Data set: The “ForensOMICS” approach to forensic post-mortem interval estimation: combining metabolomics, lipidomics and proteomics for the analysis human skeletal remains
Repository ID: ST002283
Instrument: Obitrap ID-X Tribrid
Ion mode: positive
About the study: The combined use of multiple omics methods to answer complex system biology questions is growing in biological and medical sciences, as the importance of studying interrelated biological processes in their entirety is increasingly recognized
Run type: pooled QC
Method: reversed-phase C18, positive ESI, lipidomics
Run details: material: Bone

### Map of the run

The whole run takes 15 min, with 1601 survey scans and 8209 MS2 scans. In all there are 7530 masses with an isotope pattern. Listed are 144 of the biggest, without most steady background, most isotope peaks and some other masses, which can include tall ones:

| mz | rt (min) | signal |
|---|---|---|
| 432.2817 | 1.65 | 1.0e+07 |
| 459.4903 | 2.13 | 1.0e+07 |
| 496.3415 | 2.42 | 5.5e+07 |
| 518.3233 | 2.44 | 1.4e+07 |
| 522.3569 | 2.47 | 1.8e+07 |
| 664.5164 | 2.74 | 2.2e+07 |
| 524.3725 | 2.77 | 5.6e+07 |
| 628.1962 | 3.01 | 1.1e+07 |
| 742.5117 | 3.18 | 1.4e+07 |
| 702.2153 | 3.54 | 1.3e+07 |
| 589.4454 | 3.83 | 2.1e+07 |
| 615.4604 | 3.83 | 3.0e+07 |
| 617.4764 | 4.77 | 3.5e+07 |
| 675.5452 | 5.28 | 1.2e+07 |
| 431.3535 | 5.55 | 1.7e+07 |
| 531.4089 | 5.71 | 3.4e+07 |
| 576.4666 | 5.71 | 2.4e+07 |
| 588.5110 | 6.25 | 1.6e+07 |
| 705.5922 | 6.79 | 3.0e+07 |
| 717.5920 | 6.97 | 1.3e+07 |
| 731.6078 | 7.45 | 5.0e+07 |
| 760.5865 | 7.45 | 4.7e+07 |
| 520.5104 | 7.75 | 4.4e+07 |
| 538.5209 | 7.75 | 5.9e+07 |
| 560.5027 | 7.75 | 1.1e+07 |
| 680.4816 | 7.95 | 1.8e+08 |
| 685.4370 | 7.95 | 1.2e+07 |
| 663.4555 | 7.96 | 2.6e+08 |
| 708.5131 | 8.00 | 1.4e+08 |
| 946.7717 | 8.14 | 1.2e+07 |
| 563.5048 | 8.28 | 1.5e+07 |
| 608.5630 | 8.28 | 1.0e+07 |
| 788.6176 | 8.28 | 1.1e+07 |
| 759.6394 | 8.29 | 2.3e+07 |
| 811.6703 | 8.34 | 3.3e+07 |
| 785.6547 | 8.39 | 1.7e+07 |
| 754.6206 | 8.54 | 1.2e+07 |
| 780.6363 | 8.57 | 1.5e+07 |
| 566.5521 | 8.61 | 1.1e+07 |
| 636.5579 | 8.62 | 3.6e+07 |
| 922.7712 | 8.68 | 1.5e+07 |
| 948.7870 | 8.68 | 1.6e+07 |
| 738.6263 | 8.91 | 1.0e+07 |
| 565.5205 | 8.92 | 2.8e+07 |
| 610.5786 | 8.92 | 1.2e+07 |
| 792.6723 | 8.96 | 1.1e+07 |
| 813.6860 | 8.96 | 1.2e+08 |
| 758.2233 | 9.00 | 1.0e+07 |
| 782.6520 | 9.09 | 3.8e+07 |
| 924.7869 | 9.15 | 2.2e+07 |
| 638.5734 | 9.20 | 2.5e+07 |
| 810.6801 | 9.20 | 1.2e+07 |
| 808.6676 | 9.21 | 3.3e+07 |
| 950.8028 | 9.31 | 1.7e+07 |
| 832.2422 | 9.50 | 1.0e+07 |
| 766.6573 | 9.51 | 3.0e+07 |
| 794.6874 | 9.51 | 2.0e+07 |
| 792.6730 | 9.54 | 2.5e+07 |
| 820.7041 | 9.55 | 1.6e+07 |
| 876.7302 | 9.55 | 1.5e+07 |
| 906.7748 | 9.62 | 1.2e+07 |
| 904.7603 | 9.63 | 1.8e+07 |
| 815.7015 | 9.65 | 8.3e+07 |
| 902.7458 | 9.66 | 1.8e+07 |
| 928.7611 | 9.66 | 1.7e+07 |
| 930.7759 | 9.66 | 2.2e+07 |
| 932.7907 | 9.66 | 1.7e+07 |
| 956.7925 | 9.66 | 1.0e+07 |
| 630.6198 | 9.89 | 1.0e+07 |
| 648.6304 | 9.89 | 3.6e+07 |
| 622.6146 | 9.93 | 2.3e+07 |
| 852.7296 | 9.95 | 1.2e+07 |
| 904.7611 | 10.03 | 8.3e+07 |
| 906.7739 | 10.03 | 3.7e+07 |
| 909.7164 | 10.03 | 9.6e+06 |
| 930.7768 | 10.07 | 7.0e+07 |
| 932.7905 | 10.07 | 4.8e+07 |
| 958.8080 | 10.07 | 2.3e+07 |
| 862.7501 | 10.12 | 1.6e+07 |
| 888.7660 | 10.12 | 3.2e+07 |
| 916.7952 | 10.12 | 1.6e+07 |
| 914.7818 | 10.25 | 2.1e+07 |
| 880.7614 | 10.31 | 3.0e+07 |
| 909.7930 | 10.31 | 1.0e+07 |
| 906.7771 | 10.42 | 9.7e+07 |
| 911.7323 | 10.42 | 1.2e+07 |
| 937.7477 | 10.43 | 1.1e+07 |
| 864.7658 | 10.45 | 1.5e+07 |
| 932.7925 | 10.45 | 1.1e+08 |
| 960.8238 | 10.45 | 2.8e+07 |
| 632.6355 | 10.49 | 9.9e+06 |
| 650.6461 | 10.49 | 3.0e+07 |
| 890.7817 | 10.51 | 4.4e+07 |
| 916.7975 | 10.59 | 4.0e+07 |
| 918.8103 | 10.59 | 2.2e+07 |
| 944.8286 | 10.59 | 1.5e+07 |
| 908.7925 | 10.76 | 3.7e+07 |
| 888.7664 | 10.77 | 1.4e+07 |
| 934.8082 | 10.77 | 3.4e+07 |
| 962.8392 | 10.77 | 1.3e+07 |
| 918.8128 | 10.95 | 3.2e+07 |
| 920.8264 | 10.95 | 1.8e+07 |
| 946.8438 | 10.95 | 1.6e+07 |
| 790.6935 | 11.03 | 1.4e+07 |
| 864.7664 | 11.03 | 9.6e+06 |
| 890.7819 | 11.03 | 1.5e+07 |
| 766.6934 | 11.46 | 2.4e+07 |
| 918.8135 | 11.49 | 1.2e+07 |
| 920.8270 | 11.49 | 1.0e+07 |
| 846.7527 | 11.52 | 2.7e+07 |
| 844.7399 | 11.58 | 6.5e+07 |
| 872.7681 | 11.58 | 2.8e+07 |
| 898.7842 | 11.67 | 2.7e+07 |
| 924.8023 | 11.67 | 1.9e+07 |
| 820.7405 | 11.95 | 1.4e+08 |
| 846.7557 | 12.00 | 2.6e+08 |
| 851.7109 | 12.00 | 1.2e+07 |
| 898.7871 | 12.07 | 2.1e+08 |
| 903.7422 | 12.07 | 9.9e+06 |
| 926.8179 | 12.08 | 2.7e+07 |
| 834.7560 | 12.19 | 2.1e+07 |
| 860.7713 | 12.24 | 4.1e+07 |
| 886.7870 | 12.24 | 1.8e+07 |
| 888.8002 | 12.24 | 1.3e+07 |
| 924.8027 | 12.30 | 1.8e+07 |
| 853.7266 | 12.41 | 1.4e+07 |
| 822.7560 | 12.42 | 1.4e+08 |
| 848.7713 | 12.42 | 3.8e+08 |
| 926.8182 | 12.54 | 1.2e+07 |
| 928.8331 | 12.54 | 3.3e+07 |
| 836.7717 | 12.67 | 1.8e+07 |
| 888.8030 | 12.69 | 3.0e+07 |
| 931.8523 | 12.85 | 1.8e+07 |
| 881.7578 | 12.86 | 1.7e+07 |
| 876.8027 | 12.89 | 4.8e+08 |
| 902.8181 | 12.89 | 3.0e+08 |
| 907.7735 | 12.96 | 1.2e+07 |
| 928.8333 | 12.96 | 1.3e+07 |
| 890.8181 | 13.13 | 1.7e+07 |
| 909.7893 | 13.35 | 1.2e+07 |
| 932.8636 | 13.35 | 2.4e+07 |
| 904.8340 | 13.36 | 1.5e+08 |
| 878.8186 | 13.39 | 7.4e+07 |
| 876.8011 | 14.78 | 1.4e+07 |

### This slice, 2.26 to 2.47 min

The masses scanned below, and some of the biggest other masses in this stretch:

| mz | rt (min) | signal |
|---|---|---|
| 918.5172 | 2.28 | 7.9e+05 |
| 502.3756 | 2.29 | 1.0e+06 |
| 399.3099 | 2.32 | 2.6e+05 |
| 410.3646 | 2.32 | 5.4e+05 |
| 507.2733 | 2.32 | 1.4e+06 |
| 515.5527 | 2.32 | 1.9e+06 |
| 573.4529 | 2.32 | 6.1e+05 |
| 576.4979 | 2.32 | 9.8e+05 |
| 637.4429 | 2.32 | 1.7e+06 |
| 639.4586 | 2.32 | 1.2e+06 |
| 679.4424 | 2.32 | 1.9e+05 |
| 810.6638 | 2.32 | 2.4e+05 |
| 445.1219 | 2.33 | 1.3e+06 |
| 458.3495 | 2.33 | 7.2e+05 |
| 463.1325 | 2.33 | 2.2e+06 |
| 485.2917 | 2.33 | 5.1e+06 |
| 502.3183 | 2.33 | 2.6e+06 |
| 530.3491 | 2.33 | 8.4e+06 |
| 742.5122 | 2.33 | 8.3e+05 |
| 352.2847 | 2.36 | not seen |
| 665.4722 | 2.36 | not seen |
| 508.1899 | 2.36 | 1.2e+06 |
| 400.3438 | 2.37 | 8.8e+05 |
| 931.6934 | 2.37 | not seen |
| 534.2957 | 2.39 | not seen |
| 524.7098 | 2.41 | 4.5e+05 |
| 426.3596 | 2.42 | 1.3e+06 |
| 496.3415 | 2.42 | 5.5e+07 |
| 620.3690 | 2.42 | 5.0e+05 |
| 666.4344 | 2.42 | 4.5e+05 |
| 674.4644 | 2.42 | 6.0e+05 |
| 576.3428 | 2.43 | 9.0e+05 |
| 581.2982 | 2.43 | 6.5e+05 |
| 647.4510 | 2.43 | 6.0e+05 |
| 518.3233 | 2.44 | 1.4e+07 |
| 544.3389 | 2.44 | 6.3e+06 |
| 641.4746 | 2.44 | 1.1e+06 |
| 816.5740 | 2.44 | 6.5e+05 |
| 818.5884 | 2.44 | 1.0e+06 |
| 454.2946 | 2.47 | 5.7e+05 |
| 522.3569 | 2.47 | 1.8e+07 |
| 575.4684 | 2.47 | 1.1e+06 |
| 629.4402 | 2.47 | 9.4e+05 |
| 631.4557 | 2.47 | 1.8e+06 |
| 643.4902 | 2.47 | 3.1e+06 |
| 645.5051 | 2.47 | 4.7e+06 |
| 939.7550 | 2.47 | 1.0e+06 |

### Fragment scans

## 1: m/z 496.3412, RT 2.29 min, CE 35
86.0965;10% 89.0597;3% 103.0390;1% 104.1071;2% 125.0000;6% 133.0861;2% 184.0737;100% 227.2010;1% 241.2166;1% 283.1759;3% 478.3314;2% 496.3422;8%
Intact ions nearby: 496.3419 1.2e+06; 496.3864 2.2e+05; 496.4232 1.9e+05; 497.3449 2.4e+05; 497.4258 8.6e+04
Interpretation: [M+H]+ of LPC 16:0, C24H50NO7P (rule-based lipid annotation).
Peak assignments: 86.0965 = C5H12N+; 125.0000 = C2H6O4P+; 184.0737 = C5H15NO4P+; 496.3422 = C24H51NO7P+ precursor

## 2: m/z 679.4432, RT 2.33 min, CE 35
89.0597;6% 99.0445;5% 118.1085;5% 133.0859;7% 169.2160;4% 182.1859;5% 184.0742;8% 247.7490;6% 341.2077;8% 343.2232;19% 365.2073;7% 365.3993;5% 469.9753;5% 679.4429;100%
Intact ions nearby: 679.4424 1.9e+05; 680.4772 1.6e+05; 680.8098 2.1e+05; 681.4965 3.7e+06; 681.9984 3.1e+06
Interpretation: Fragments with one fitting formula: 99.0445 C5H7O2+, 89.0597 C4H9O2+. Commonly read as 89.0597 (polyethylene glycol unit), though other structures fit.

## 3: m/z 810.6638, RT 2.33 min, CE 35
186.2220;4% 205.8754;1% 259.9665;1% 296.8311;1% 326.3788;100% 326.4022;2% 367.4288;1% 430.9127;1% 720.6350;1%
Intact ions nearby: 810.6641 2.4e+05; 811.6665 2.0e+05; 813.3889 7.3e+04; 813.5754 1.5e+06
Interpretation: Tentative composition C51H88NO6+. This scan alone may not settle the call. (p = 0.69).
Peak assignments: 326.3788 = C22H48N+

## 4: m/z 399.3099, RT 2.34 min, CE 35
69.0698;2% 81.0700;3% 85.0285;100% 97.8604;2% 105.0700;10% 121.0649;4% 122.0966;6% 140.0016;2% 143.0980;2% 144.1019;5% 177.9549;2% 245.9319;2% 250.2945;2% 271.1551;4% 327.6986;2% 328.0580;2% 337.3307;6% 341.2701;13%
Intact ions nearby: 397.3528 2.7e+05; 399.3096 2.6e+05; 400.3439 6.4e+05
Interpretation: Fragments with one fitting formula: 122.0966 C8H12N+, 105.0700 C8H9+, 85.0285 C4H5O2+.

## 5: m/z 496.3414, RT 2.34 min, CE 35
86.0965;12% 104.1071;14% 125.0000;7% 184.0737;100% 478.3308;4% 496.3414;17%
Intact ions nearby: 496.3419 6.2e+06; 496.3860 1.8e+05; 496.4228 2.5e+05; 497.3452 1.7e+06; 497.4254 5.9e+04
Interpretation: lysophosphatidylcholine; LPC 16:0; C24H50NO7P; [M+H]+.
Peak assignments: 86.0965 = C5H12N+; 104.1071 = C5H14NO+; 125.0000 = C2H6O4P+; 184.0737 = C5H15NO4P+; 496.3414 = C24H51NO7P+ precursor

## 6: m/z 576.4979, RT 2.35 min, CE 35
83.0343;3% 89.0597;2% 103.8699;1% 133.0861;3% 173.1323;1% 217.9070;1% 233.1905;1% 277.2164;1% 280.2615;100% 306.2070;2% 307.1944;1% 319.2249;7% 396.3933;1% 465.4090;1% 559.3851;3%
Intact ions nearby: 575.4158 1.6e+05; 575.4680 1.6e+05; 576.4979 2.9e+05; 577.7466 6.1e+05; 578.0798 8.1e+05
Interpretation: Candidate ion formulas, none certain: C34H67NNaO4+ 0.10.

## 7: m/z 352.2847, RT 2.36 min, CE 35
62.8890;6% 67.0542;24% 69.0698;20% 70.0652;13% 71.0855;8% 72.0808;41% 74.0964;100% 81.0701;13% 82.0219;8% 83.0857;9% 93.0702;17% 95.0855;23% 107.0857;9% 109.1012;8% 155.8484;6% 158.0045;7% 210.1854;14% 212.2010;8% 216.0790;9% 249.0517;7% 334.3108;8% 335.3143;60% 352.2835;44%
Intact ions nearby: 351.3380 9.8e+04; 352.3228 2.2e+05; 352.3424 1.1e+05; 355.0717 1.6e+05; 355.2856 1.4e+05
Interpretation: Tentative composition C21H38NO3+. This scan alone may not settle the call. (p = 0.69).
Peak assignments: 67.0542 = C5H7+; 69.0698 = C5H9+; 70.0652 = C4H8N+; 71.0855 = C5H11+; 72.0808 = C4H10N+; 74.0964 = C4H12N+; 81.0701 = C6H9+; 83.0857 = C6H11+; 93.0702 = C7H9+; 95.0855 = C7H11+; 107.0857 = C8H11+; 109.1012 = C8H13+; 210.1854 = C13H24NO+; 212.2010 = C13H26NO+; 352.2835 = C21H38NO3+ precursor

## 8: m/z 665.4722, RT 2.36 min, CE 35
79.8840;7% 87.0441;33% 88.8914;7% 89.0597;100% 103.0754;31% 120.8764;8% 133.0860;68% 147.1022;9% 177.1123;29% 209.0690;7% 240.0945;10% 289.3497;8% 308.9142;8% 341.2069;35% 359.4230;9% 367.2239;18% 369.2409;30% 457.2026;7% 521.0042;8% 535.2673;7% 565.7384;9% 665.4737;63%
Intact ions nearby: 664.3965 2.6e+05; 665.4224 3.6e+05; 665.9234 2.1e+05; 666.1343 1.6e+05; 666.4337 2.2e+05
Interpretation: Fragments with one fitting formula: 147.1022 C7H15O3+, 103.0754 C5H11O2+, 89.0597 C4H9O2+, 87.0441 C4H7O2+. Commonly read as 89.0597 (polyethylene glycol unit), though other structures fit.

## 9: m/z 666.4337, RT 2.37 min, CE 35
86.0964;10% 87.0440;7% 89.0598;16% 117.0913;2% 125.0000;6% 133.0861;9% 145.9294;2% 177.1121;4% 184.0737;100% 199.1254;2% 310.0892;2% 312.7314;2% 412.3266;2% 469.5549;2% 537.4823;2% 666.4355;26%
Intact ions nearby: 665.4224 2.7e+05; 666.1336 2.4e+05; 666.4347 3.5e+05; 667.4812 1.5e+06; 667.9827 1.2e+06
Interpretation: Tentative composition C33H65NO10P+. (p = 0.77) Likely class: Glycerophospholipids. The spectrum may be mixed.
Peak assignments: 86.0964 = C5H12N+; 87.0440 = C4H7O2+; 89.0598 = C4H9O2+; 125.0000 = C2H6O4P+; 184.0737 = C5H15NO4P+; 666.4355 = C33H65NO10P+ precursor

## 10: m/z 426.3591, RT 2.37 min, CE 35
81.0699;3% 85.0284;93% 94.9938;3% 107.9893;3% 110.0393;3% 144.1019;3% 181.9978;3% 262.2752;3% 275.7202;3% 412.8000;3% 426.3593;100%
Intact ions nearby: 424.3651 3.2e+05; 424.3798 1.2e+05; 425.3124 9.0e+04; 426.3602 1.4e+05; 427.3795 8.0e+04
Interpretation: Ion formula C25H48NO4+; adduct and structure open. (p = 1.00).
Peak assignments: 85.0284 = C4H5O2+; 426.3593 = C25H48NO4+ precursor

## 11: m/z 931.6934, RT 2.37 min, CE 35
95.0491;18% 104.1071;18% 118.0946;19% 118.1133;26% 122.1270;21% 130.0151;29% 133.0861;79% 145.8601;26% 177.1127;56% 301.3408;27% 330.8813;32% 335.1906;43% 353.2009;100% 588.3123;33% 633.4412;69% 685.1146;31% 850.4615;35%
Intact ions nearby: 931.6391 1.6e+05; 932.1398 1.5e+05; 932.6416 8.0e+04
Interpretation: Fragments with one fitting formula: 104.1071 C5H14NO+, 95.0491 C6H7O+. Commonly read as 104.1071 (choline), though other structures fit.

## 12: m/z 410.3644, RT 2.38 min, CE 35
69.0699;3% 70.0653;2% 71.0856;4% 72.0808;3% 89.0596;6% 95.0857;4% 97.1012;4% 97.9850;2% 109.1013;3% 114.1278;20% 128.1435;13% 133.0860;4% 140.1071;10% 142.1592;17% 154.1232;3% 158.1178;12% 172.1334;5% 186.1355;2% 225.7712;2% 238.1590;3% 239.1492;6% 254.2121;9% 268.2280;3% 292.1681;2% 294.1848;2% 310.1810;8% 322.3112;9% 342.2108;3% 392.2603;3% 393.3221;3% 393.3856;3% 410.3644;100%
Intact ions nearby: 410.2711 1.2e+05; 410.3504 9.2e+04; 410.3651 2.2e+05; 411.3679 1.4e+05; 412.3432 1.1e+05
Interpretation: Fragments with one fitting formula: 172.1334 C9H18NO2+, 158.1178 C8H16NO2+, 154.1232 C9H16NO+, 142.1592 C9H20N+, 140.1071 C8H14NO+, 128.1435 C8H18N+, 114.1278 C7H16N+, 109.1013 C8H13+, 97.1012 C7H13+, 95.0857 C7H11+, 89.0596 C4H9O2+, 72.0808 C4H10N+, 71.0856 C5H11+, 70.0653 C4H8N+, 69.0699 C5H9+. Commonly read as 89.0596 (polyethylene glycol unit), though other structures fit.

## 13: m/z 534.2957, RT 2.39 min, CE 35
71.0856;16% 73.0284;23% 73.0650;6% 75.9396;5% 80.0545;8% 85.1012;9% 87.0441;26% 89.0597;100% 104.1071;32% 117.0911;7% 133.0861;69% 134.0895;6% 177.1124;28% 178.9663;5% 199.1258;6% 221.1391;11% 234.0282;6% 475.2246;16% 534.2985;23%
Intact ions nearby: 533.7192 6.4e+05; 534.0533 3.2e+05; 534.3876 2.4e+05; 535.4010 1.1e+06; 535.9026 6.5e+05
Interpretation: Fragments with one fitting formula: 117.0911 C6H13O2+, 104.1071 C5H14NO+, 89.0597 C4H9O2+, 87.0441 C4H7O2+, 85.1012 C6H13+, 73.0650 C4H9O+, 73.0284 C3H5O2+, 71.0856 C5H11+. Commonly read as 104.1071 (choline), 89.0597 (polyethylene glycol unit), though other structures fit.

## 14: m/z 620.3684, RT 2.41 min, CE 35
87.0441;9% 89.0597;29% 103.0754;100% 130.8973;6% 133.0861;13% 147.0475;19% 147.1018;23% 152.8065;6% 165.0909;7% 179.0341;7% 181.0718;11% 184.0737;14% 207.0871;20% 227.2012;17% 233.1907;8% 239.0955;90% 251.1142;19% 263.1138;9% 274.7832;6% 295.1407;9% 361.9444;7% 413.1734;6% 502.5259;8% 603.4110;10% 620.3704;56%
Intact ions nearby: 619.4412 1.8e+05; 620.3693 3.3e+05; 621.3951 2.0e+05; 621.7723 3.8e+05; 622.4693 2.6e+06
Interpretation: Fragments with one fitting formula: 147.1018 C7H15O3+, 103.0754 C5H11O2+, 89.0597 C4H9O2+, 87.0441 C4H7O2+. Commonly read as 89.0597 (polyethylene glycol unit), though other structures fit.

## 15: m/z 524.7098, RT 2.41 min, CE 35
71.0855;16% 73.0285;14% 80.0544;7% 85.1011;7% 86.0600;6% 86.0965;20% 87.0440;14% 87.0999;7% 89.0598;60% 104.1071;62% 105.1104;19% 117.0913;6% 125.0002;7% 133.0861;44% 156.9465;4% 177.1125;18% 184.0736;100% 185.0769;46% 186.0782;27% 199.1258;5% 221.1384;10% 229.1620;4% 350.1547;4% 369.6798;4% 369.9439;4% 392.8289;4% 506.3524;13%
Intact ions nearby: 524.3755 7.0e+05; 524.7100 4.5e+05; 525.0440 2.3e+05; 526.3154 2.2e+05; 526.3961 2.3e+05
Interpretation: Fragments with one fitting formula: 117.0913 C6H13O2+, 104.1071 C5H14NO+, 89.0598 C4H9O2+, 87.0440 C4H7O2+, 86.0965 C5H12N+, 86.0600 C4H8NO+, 85.1011 C6H13+, 73.0285 C3H5O2+, 71.0855 C5H11+. Commonly read as 104.1071 (choline), 89.0598 (polyethylene glycol unit), though other structures fit. The spectrum may be mixed.

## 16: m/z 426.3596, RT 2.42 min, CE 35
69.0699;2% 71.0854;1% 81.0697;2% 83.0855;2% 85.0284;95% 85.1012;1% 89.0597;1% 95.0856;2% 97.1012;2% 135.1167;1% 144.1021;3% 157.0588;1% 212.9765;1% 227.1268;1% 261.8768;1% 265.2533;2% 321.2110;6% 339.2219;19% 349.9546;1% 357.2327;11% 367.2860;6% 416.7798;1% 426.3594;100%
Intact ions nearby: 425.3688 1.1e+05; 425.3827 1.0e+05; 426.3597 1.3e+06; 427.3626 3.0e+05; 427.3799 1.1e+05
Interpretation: [M+H]+ of CAR 18:1, C25H47NO4 (rule-based lipid annotation).
Peak assignments: 85.0284 = C4H5O2+; 367.2860 = C22H39O4+; 426.3594 = C25H48NO4+ precursor

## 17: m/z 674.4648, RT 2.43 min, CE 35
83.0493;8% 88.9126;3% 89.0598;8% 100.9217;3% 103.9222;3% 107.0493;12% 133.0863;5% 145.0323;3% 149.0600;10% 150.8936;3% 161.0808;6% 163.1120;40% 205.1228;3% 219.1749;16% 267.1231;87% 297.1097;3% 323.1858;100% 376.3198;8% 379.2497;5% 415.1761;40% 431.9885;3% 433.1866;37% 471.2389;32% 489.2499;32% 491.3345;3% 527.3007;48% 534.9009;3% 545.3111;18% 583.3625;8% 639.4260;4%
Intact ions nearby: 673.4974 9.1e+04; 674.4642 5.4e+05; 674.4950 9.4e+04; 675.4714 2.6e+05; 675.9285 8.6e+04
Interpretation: [M+NH4]+ of C39H60O8; a weak lead is CC(C)(C)c1cc(CCC(=O)OCC(CO)(CO)COC(=O)CCc2cc(C(C)(C)C)c(O)c(C(C)(C)C)c2)cc(C(C)(C)C)c1O or something close to it. (p = 0.52).
Chance of each structure for C39H60O8 [M+NH4]+: CC(C)(C)c1cc(CCC(=O)OCC(CO)(CO)COC(=O)CCc2cc(C(C)(C)C)c(O)c(C(C)(C)C)c2)cc(C(C)(C)C)c1O 0.45; not listed 0.55
Peak assignments: 83.0493 = C5H7O+; 107.0493 = C7H7O+; 149.0600 = C9H9O2+; 161.0808 = C7H13O4+; 163.1120 = C11H15O+; 219.1749 = C15H23O+; 267.1231 = C14H19O5+; 323.1858 = C18H27O5+; 376.3198 = C24H42NO2+; 379.2497 = C22H35O5+; 433.1866 = C23H29O8+; 489.2499 = C27H37O8+; 545.3111 = C31H45O8+

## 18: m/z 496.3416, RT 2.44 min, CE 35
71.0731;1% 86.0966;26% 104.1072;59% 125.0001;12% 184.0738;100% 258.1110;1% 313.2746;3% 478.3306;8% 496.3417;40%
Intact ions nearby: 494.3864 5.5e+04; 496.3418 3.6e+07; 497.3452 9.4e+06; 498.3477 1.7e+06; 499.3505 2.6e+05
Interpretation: [M+H]+ of LPC 16:0, C24H50NO7P (rule-based lipid annotation).
Peak assignments: 86.0966 = C5H12N+; 104.1072 = C5H14NO+; 125.0001 = C2H6O4P+; 184.0738 = C5H15NO4P+; 478.3306 = C24H49NO6P+; 496.3417 = C24H51NO7P+ precursor

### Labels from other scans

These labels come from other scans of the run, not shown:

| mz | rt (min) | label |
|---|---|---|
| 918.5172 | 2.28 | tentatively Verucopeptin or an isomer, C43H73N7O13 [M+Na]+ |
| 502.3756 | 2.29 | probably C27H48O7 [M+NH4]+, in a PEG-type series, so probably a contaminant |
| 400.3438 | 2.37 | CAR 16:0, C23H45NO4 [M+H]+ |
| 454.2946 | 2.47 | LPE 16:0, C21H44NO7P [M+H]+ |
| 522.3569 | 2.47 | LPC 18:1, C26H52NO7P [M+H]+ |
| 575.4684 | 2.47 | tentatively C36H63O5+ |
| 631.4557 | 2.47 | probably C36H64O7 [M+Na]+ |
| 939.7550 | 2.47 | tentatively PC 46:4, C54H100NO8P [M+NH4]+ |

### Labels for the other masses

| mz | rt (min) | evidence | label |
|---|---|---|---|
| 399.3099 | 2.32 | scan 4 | unknown |
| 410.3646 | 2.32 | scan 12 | unknown |
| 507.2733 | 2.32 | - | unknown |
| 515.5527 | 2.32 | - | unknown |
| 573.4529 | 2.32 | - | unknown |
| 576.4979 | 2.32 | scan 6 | unknown |
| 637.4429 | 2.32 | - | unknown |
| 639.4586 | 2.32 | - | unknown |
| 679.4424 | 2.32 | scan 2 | unknown |
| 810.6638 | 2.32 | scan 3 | tentatively C51H88NO6+ |
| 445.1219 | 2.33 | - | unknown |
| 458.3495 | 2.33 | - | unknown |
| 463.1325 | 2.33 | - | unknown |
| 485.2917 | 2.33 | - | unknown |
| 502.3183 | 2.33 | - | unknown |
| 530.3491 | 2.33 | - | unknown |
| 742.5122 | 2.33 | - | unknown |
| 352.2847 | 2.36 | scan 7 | tentatively C21H38NO3+ (not in the survey scan, so doubtful) |
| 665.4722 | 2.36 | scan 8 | unknown |
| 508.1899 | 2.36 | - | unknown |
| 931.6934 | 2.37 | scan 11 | unknown |
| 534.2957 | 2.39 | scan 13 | unknown |
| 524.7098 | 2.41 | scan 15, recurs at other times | unknown (perhaps background, or a peak's tail) |
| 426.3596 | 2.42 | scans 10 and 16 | CAR 18:1, C25H47NO4 [M+H]+ |
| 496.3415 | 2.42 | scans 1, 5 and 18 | LPC 16:0, C24H50NO7P [M+H]+ |
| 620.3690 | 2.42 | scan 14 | unknown |
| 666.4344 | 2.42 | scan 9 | tentatively C33H65NO10P+ (the spectrum may be mixed) |
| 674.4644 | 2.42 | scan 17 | tentatively CC(C)(C)c1cc(CCC(=O)OCC(CO)(CO)COC(=O)CCc2cc(C(C)(C)C)c(O)c(C(C)(C)C)c2)cc(C(C)(C)C)c1O or an isomer, C39H60O8 [M+NH4]+, usually a lab contaminant |
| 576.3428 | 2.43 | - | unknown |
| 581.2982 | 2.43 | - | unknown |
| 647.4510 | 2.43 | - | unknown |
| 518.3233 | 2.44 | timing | probably [M+Na]+ of the molecule that gives 496.3415 (LPC 16:0) |
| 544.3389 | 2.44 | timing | probably [M+Na]+ of the molecule that gives 522.3569 (LPC 18:1) |
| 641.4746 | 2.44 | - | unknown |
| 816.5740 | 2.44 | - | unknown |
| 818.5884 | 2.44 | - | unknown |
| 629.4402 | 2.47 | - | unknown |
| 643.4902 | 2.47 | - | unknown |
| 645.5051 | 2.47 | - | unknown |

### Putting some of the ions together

- At 2.42 min, 2 masses probably come from one molecule, LPC 16:0 (C24H50NO7P): 496.3415 [M+H]+ and 518.3233 [M+Na]+.
- At 2.47 min, 2 masses probably come from one molecule, LPC 18:1 (C26H52NO7P): 522.3569 [M+H]+ and 544.3389 [M+Na]+.